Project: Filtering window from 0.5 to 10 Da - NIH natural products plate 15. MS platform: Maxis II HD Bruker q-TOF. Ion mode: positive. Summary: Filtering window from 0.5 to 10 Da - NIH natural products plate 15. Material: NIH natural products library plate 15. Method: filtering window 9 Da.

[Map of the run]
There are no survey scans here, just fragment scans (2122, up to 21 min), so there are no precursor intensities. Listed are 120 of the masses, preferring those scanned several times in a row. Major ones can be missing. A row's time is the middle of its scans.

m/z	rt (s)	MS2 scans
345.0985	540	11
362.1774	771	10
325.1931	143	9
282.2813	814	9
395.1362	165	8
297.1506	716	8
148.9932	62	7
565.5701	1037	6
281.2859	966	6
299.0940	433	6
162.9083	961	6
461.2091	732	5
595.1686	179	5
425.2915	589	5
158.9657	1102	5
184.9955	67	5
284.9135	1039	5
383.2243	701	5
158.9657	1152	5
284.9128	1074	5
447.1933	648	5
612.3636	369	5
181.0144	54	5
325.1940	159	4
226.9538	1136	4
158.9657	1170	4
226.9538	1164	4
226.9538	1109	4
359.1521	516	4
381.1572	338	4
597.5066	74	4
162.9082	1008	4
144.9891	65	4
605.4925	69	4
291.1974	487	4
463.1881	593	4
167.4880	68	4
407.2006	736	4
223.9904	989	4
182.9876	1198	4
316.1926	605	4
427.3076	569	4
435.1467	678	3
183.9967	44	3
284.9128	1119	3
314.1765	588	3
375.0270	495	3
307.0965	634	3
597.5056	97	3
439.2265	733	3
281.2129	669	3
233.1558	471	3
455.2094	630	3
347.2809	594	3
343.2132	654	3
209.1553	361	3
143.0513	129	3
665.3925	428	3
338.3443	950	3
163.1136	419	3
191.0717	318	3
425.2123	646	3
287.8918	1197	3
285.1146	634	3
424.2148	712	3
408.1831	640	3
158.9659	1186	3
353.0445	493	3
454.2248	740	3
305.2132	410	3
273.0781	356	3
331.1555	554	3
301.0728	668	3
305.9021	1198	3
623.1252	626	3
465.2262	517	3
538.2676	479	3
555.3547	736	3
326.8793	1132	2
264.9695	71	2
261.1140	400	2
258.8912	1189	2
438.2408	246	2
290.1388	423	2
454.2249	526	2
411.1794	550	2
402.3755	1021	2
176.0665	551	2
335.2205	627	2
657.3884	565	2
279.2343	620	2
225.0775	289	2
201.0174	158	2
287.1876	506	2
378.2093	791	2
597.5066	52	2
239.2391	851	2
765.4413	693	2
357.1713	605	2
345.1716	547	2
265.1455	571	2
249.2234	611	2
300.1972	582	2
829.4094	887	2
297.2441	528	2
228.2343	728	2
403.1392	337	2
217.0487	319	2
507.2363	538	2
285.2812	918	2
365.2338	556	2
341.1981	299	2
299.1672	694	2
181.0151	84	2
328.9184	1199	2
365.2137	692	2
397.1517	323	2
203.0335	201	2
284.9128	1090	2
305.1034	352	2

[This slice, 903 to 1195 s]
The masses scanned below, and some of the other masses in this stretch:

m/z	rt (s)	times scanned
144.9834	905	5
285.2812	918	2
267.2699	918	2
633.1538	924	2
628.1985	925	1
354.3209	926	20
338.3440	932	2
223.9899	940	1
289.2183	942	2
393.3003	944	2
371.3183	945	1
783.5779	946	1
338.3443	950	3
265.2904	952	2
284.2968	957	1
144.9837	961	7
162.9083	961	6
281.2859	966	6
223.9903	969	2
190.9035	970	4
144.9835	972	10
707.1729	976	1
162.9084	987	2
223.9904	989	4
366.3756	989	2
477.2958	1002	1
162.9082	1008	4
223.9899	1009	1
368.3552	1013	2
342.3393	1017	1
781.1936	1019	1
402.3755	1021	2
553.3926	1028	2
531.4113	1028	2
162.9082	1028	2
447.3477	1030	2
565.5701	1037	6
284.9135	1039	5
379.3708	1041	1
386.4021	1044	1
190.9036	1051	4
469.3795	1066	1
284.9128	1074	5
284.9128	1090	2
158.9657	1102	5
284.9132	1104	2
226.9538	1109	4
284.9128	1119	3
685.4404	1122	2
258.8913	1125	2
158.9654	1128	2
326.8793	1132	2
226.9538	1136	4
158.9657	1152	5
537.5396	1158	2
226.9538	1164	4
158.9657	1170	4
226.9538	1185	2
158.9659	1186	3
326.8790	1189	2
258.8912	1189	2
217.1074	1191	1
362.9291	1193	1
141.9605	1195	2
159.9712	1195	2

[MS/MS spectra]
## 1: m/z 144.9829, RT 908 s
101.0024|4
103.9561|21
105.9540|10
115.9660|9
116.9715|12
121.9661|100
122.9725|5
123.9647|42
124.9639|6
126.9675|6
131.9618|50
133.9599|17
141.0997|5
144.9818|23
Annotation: Reads as inorganic or metal-containing ion.

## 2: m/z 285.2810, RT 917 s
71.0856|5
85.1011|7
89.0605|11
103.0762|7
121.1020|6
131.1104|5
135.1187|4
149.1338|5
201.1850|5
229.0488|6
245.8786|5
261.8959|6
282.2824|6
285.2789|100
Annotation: Ion formula C18H37O2+; adduct and structure open.

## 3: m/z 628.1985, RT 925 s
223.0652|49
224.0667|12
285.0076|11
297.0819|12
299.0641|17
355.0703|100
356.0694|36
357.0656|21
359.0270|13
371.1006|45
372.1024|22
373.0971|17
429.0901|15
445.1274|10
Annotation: Reads as siloxane background ion.

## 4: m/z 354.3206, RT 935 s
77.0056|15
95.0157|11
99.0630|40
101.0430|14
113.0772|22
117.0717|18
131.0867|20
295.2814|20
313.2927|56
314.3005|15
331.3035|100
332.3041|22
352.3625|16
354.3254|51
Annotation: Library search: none. No formula scored well.

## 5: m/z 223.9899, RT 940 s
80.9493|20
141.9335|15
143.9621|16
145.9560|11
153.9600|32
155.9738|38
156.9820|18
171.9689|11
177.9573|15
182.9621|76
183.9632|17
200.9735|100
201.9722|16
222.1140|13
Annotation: Reads as inorganic or metal-containing ion.

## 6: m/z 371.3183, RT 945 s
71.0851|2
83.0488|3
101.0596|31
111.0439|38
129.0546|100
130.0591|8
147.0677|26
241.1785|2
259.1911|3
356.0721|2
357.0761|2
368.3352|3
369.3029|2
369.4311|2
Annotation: [M+H]+ of C22H42O4, probably Di(2-ethylhexyl) adipate, CCCCC(CC)COC(=O)CCCCC(=O)OCC(CC)CCCC. Likely class: Fatty Acyls.
Peak assignments: m/z 129.0546 C6H9O3+ | m/z 111.0439 C6H7O2+ | m/z 101.0596 C5H9O2+
Structure candidates for C22H42O4 [M+H]+, most likely first: Di(2-ethylhexyl) adipate, CCCCC(CC)COC(=O)CCCCC(=O)OCC(CC)CCCC: 73% | Dioctyl adipate, CCCCCCCCOC(=O)CCCCC(=O)OCCCCCCCC: 7% | something else: 20%

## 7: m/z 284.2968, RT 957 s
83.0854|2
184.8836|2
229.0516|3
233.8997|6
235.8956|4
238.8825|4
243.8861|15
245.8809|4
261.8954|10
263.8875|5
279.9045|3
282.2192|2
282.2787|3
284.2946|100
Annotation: Best ion formula, uncertain: C18H38NO+.

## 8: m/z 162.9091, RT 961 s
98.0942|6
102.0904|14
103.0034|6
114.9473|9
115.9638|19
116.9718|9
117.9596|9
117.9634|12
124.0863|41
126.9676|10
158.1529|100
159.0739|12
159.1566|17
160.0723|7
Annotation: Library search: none. No formula scored well.

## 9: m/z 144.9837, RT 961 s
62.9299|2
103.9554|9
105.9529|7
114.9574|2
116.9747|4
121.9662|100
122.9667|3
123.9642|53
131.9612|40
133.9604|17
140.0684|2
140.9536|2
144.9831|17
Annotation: Reads as inorganic or metal-containing ion.

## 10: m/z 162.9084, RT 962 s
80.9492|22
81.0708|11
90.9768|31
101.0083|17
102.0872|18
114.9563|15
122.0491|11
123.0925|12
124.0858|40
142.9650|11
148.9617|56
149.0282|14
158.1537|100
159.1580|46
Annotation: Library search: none. No formula scored well.

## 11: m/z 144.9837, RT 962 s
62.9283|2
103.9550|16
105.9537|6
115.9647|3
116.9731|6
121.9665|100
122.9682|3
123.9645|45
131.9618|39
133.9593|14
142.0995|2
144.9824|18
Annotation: Reads as inorganic or metal-containing ion.

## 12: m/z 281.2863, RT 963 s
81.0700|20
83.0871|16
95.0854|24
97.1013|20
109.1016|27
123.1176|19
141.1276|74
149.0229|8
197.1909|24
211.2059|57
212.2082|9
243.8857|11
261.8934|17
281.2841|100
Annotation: Best ion formula, uncertain: C19H37O+.
Peak assignments: m/z 281.2841 C19H37O+ (precursor) | m/z 211.2059 C14H27O+ (loss of C5H10) | m/z 197.1909 C13H25O+ (loss of C6H12) | m/z 141.1276 C9H17O+ (loss of C10H20) | m/z 123.1176 C9H15+ (loss of C10H22O) | m/z 109.1016 C8H13+ (loss of C11H24O) | m/z 97.1013 C7H13+ (loss of C12H24O) | m/z 95.0854 C7H11+ (loss of C12H26O) | m/z 81.0700 C6H9+

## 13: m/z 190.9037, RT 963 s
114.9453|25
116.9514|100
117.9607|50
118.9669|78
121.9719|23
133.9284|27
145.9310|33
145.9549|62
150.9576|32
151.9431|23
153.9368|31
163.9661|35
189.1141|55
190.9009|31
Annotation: Reads as inorganic or metal-containing ion.

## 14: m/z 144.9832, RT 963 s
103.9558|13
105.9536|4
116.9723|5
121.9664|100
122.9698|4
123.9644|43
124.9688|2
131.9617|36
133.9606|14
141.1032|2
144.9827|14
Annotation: Reads as inorganic or metal-containing ion.

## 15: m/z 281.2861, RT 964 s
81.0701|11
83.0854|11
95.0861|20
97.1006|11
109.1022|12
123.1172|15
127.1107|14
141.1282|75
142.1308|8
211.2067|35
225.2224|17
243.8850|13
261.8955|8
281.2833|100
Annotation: Best ion formula, uncertain: C19H37O+.
Peak assignments: m/z 281.2833 C19H37O+ (precursor) | m/z 225.2224 C15H29O+ (loss of C4H8) | m/z 211.2067 C14H27O+ (loss of C5H10) | m/z 141.1282 C9H17O+ (loss of C10H20) | m/z 123.1172 C9H15+ (loss of C10H22O) | m/z 109.1022 C8H13+ (loss of C11H24O) | m/z 97.1006 C7H13+ (loss of C12H24O) | m/z 95.0861 C7H11+ (loss of C12H26O) | m/z 83.0854 C6H11+ (loss of C13H26O) | m/z 81.0701 C6H9+

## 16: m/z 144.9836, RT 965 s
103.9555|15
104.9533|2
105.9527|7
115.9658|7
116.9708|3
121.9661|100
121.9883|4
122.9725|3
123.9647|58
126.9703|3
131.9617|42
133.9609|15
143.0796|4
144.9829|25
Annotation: Reads as inorganic or metal-containing ion.

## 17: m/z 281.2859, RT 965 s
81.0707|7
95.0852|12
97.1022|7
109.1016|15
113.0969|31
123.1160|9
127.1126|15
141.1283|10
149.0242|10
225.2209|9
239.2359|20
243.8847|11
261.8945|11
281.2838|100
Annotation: Best ion formula, uncertain: C19H37O+.
Peak assignments: m/z 281.2838 C19H37O+ (precursor) | m/z 225.2209 C15H29O+ (loss of C4H8) | m/z 141.1283 C9H17O+ (loss of C10H20) | m/z 127.1126 C8H15O+ (loss of C11H22) | m/z 113.0969 C7H13O+ (loss of C12H24) | m/z 109.1016 C8H13+ (loss of C11H24O) | m/z 97.1022 C7H13+ (loss of C12H24O) | m/z 95.0852 C7H11+ (loss of C12H26O) | m/z 81.0707 C6H9+
Structure candidates for C19H36O [M+H]+, most likely first: nonadec-4-en-6-one, CCCC=CC(=O)CCCCCCCCCCCCC: 29% | nonadec-2-en-4-one, CC=CC(=O)CCCCCCCCCCCCCCC: 6% | nonadec-7-en-9-one, CCCCCCC=CC(=O)CCCCCCCCCC: 3% | something else: 62%

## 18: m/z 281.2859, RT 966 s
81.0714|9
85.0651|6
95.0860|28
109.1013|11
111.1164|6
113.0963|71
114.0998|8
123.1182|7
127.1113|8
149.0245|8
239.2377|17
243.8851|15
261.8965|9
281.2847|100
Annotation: Best ion formula, uncertain: C19H37O+.
Peak assignments: m/z 281.2847 C19H37O+ (precursor) | m/z 239.2377 C16H31O+ (loss of C3H6) | m/z 127.1113 C8H15O+ (loss of C11H22) | m/z 113.0963 C7H13O+ (loss of C12H24) | m/z 111.1164 C8H15+ (loss of C11H22O) | m/z 109.1013 C8H13+ (loss of C11H24O) | m/z 95.0860 C7H11+ (loss of C12H26O) | m/z 85.0651 C5H9O+ (loss of C14H28)
Structure candidates for C19H36O [M+H]+, most likely first: nonadec-4-en-6-one, CCCC=CC(=O)CCCCCCCCCCCCC: 29% | nonadec-2-en-4-one, CC=CC(=O)CCCCCCCCCCCCCCC: 6% | nonadec-7-en-9-one, CCCCCCC=CC(=O)CCCCCCCCCC: 3% | something else: 62%

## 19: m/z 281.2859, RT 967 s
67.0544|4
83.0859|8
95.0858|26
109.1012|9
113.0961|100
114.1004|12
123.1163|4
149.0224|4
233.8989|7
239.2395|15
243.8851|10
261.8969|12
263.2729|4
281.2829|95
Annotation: Best ion formula, uncertain: C19H37O+.
Peak assignments: m/z 281.2829 C19H37O+ (precursor) | m/z 263.2729 C19H35+ (loss of H2O) | m/z 113.0961 C7H13O+ (loss of C12H24) | m/z 109.1012 C8H13+ (loss of C11H24O) | m/z 95.0858 C7H11+ (loss of C12H26O) | m/z 83.0859 C6H11+ (loss of C13H26O)
Structure candidates for C19H36O [M+H]+, most likely first: nonadec-4-en-6-one, CCCC=CC(=O)CCCCCCCCCCCCC: 29% | nonadec-2-en-4-one, CC=CC(=O)CCCCCCCCCCCCCCC: 6% | nonadec-7-en-9-one, CCCCCCC=CC(=O)CCCCCCCCCC: 3% | something else: 62%

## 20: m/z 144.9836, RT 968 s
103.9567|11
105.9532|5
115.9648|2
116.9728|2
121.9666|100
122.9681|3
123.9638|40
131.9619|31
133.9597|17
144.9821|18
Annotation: Reads as inorganic or metal-containing ion.

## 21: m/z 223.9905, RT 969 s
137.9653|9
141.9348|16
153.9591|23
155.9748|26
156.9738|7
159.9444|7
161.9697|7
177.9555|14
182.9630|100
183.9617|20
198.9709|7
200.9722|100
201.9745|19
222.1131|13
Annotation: Reads as inorganic or metal-containing ion.

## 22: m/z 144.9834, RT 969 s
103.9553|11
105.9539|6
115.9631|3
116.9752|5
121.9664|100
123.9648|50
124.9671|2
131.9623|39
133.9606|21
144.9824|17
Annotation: Reads as inorganic or metal-containing ion.

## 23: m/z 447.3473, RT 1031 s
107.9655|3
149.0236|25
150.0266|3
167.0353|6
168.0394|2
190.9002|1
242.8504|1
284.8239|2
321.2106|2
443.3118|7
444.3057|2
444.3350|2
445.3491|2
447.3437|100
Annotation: Best ion formula, uncertain: C26H48NaO4+.

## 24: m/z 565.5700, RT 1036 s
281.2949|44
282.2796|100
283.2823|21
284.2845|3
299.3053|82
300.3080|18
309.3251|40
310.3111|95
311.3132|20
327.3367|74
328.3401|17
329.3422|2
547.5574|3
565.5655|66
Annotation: [M+H]+ of C36H72N2O2; probably N-[2-(hexadecanoylamino)ethyl]octadecanamide, CCCCCCCCCCCCCCCCCC(=O)NCCNC(=O)CCCCCCCCCCCCCCC or a near isomer. Likely class: Fatty Acyls.
Peak assignments: m/z 565.5655 C36H73N2O2+ (precursor) | m/z 327.3367 C20H43N2O+ | m/z 310.3111 C20H40NO+ | m/z 299.3053 C18H39N2O+ | m/z 282.2796 C18H36NO+ | m/z 281.2949 C18H37N2+

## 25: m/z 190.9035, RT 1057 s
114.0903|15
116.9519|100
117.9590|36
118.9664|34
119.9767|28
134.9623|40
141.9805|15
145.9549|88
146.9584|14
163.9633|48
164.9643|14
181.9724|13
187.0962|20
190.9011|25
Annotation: Reads as inorganic or metal-containing ion.

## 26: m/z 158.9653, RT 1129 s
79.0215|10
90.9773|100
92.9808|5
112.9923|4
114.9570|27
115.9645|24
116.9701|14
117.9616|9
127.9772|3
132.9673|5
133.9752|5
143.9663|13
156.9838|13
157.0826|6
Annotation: Reads as salt cluster ion.

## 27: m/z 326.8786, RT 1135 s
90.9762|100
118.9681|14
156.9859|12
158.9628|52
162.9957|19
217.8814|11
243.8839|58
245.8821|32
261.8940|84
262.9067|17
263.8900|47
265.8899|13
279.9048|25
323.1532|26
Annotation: Reads as inorganic or metal-containing ion.

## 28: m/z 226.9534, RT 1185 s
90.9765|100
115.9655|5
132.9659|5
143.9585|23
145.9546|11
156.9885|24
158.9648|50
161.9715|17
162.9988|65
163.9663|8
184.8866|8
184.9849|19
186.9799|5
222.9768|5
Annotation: Reads as salt cluster ion.

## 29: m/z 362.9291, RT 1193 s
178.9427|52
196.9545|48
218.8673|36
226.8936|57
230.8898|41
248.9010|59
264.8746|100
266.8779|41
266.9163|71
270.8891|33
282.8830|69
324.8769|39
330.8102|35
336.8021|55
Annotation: Reads as salt cluster ion.

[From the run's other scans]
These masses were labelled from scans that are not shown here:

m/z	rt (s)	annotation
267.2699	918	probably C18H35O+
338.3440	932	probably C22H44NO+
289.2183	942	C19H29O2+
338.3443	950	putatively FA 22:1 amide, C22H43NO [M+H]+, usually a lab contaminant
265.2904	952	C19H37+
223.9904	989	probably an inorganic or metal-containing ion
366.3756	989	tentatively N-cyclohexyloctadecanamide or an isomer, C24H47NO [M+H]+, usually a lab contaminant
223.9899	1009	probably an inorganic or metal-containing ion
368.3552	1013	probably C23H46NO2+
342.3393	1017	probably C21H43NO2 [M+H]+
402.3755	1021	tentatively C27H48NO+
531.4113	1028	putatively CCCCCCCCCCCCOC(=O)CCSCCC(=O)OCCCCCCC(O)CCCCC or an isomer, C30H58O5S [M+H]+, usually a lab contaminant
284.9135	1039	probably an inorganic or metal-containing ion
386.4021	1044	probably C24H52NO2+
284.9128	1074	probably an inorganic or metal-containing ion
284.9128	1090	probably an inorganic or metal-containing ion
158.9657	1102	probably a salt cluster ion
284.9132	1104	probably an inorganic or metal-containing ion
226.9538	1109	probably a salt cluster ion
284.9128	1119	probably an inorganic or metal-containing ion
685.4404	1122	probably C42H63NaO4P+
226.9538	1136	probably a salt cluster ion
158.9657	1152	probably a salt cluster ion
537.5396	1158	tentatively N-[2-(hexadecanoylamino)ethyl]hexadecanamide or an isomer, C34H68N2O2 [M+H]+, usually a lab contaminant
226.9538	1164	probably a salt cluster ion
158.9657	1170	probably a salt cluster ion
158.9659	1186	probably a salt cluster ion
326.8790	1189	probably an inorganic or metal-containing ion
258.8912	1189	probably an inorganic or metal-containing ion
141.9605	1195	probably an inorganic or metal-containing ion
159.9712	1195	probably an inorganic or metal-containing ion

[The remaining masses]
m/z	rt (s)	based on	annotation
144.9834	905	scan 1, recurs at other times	probably an inorganic or metal-containing ion (perhaps background, or a peak's tail)
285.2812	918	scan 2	probably C18H37O2+
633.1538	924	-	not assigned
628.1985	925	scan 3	probably a siloxane background ion
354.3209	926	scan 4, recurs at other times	not assigned (perhaps background, or a peak's tail)
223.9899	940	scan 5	probably an inorganic or metal-containing ion
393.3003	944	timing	probably [M+Na]+ of the molecule that gives 371.3183 (likely Di(2-ethylhexyl) adipate), usually a lab contaminant
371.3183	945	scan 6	likely Di(2-ethylhexyl) adipate, C22H42O4 [M+H]+, usually a lab contaminant
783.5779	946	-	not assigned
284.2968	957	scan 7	tentatively C18H38NO+
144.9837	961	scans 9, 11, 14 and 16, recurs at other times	probably an inorganic or metal-containing ion (perhaps background, or a peak's tail)
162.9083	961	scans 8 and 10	not assigned
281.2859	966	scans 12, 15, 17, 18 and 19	tentatively C19H37O+
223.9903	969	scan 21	probably an inorganic or metal-containing ion
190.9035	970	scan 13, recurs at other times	probably an inorganic or metal-containing ion (perhaps background, or a peak's tail)
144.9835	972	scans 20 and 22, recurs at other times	probably an inorganic or metal-containing ion (perhaps background, or a peak's tail)
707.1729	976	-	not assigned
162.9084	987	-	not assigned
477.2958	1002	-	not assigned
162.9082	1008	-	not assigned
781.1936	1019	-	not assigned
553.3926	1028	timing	probably [M+Na]+ of the molecule that gives 531.4113 (putatively CCCCCCCCCCCCOC(=O)CCSCCC(=O)OCCCCCCC(O)CCCCC or an isomer), usually a lab contaminant
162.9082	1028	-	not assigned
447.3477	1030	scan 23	tentatively C26H48NaO4+
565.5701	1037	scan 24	likely N-[2-(hexadecanoylamino)ethyl]octadecanamide or an isomer, C36H72N2O2 [M+H]+, usually a lab contaminant
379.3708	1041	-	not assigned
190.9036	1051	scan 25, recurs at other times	probably an inorganic or metal-containing ion (perhaps background, or a peak's tail)
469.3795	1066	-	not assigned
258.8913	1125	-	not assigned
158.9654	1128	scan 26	probably a salt cluster ion
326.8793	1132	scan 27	probably an inorganic or metal-containing ion
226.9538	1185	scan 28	probably a salt cluster ion
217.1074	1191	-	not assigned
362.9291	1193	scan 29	probably a salt cluster ion

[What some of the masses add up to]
- At 945 s, 2 masses probably come from one molecule, likely Di(2-ethylhexyl) adipate (C22H42O4), usually a lab contaminant: 371.3183 [M+H]+ and 393.3003 [M+Na]+.
- At 1028 s, 2 masses probably come from one molecule, putatively CCCCCCCCCCCCOC(=O)CCSCCC(=O)OCCCCCCC(O)CCCCC or an isomer (C30H58O5S), usually a lab contaminant: 531.4113 [M+H]+ and 553.3926 [M+Na]+.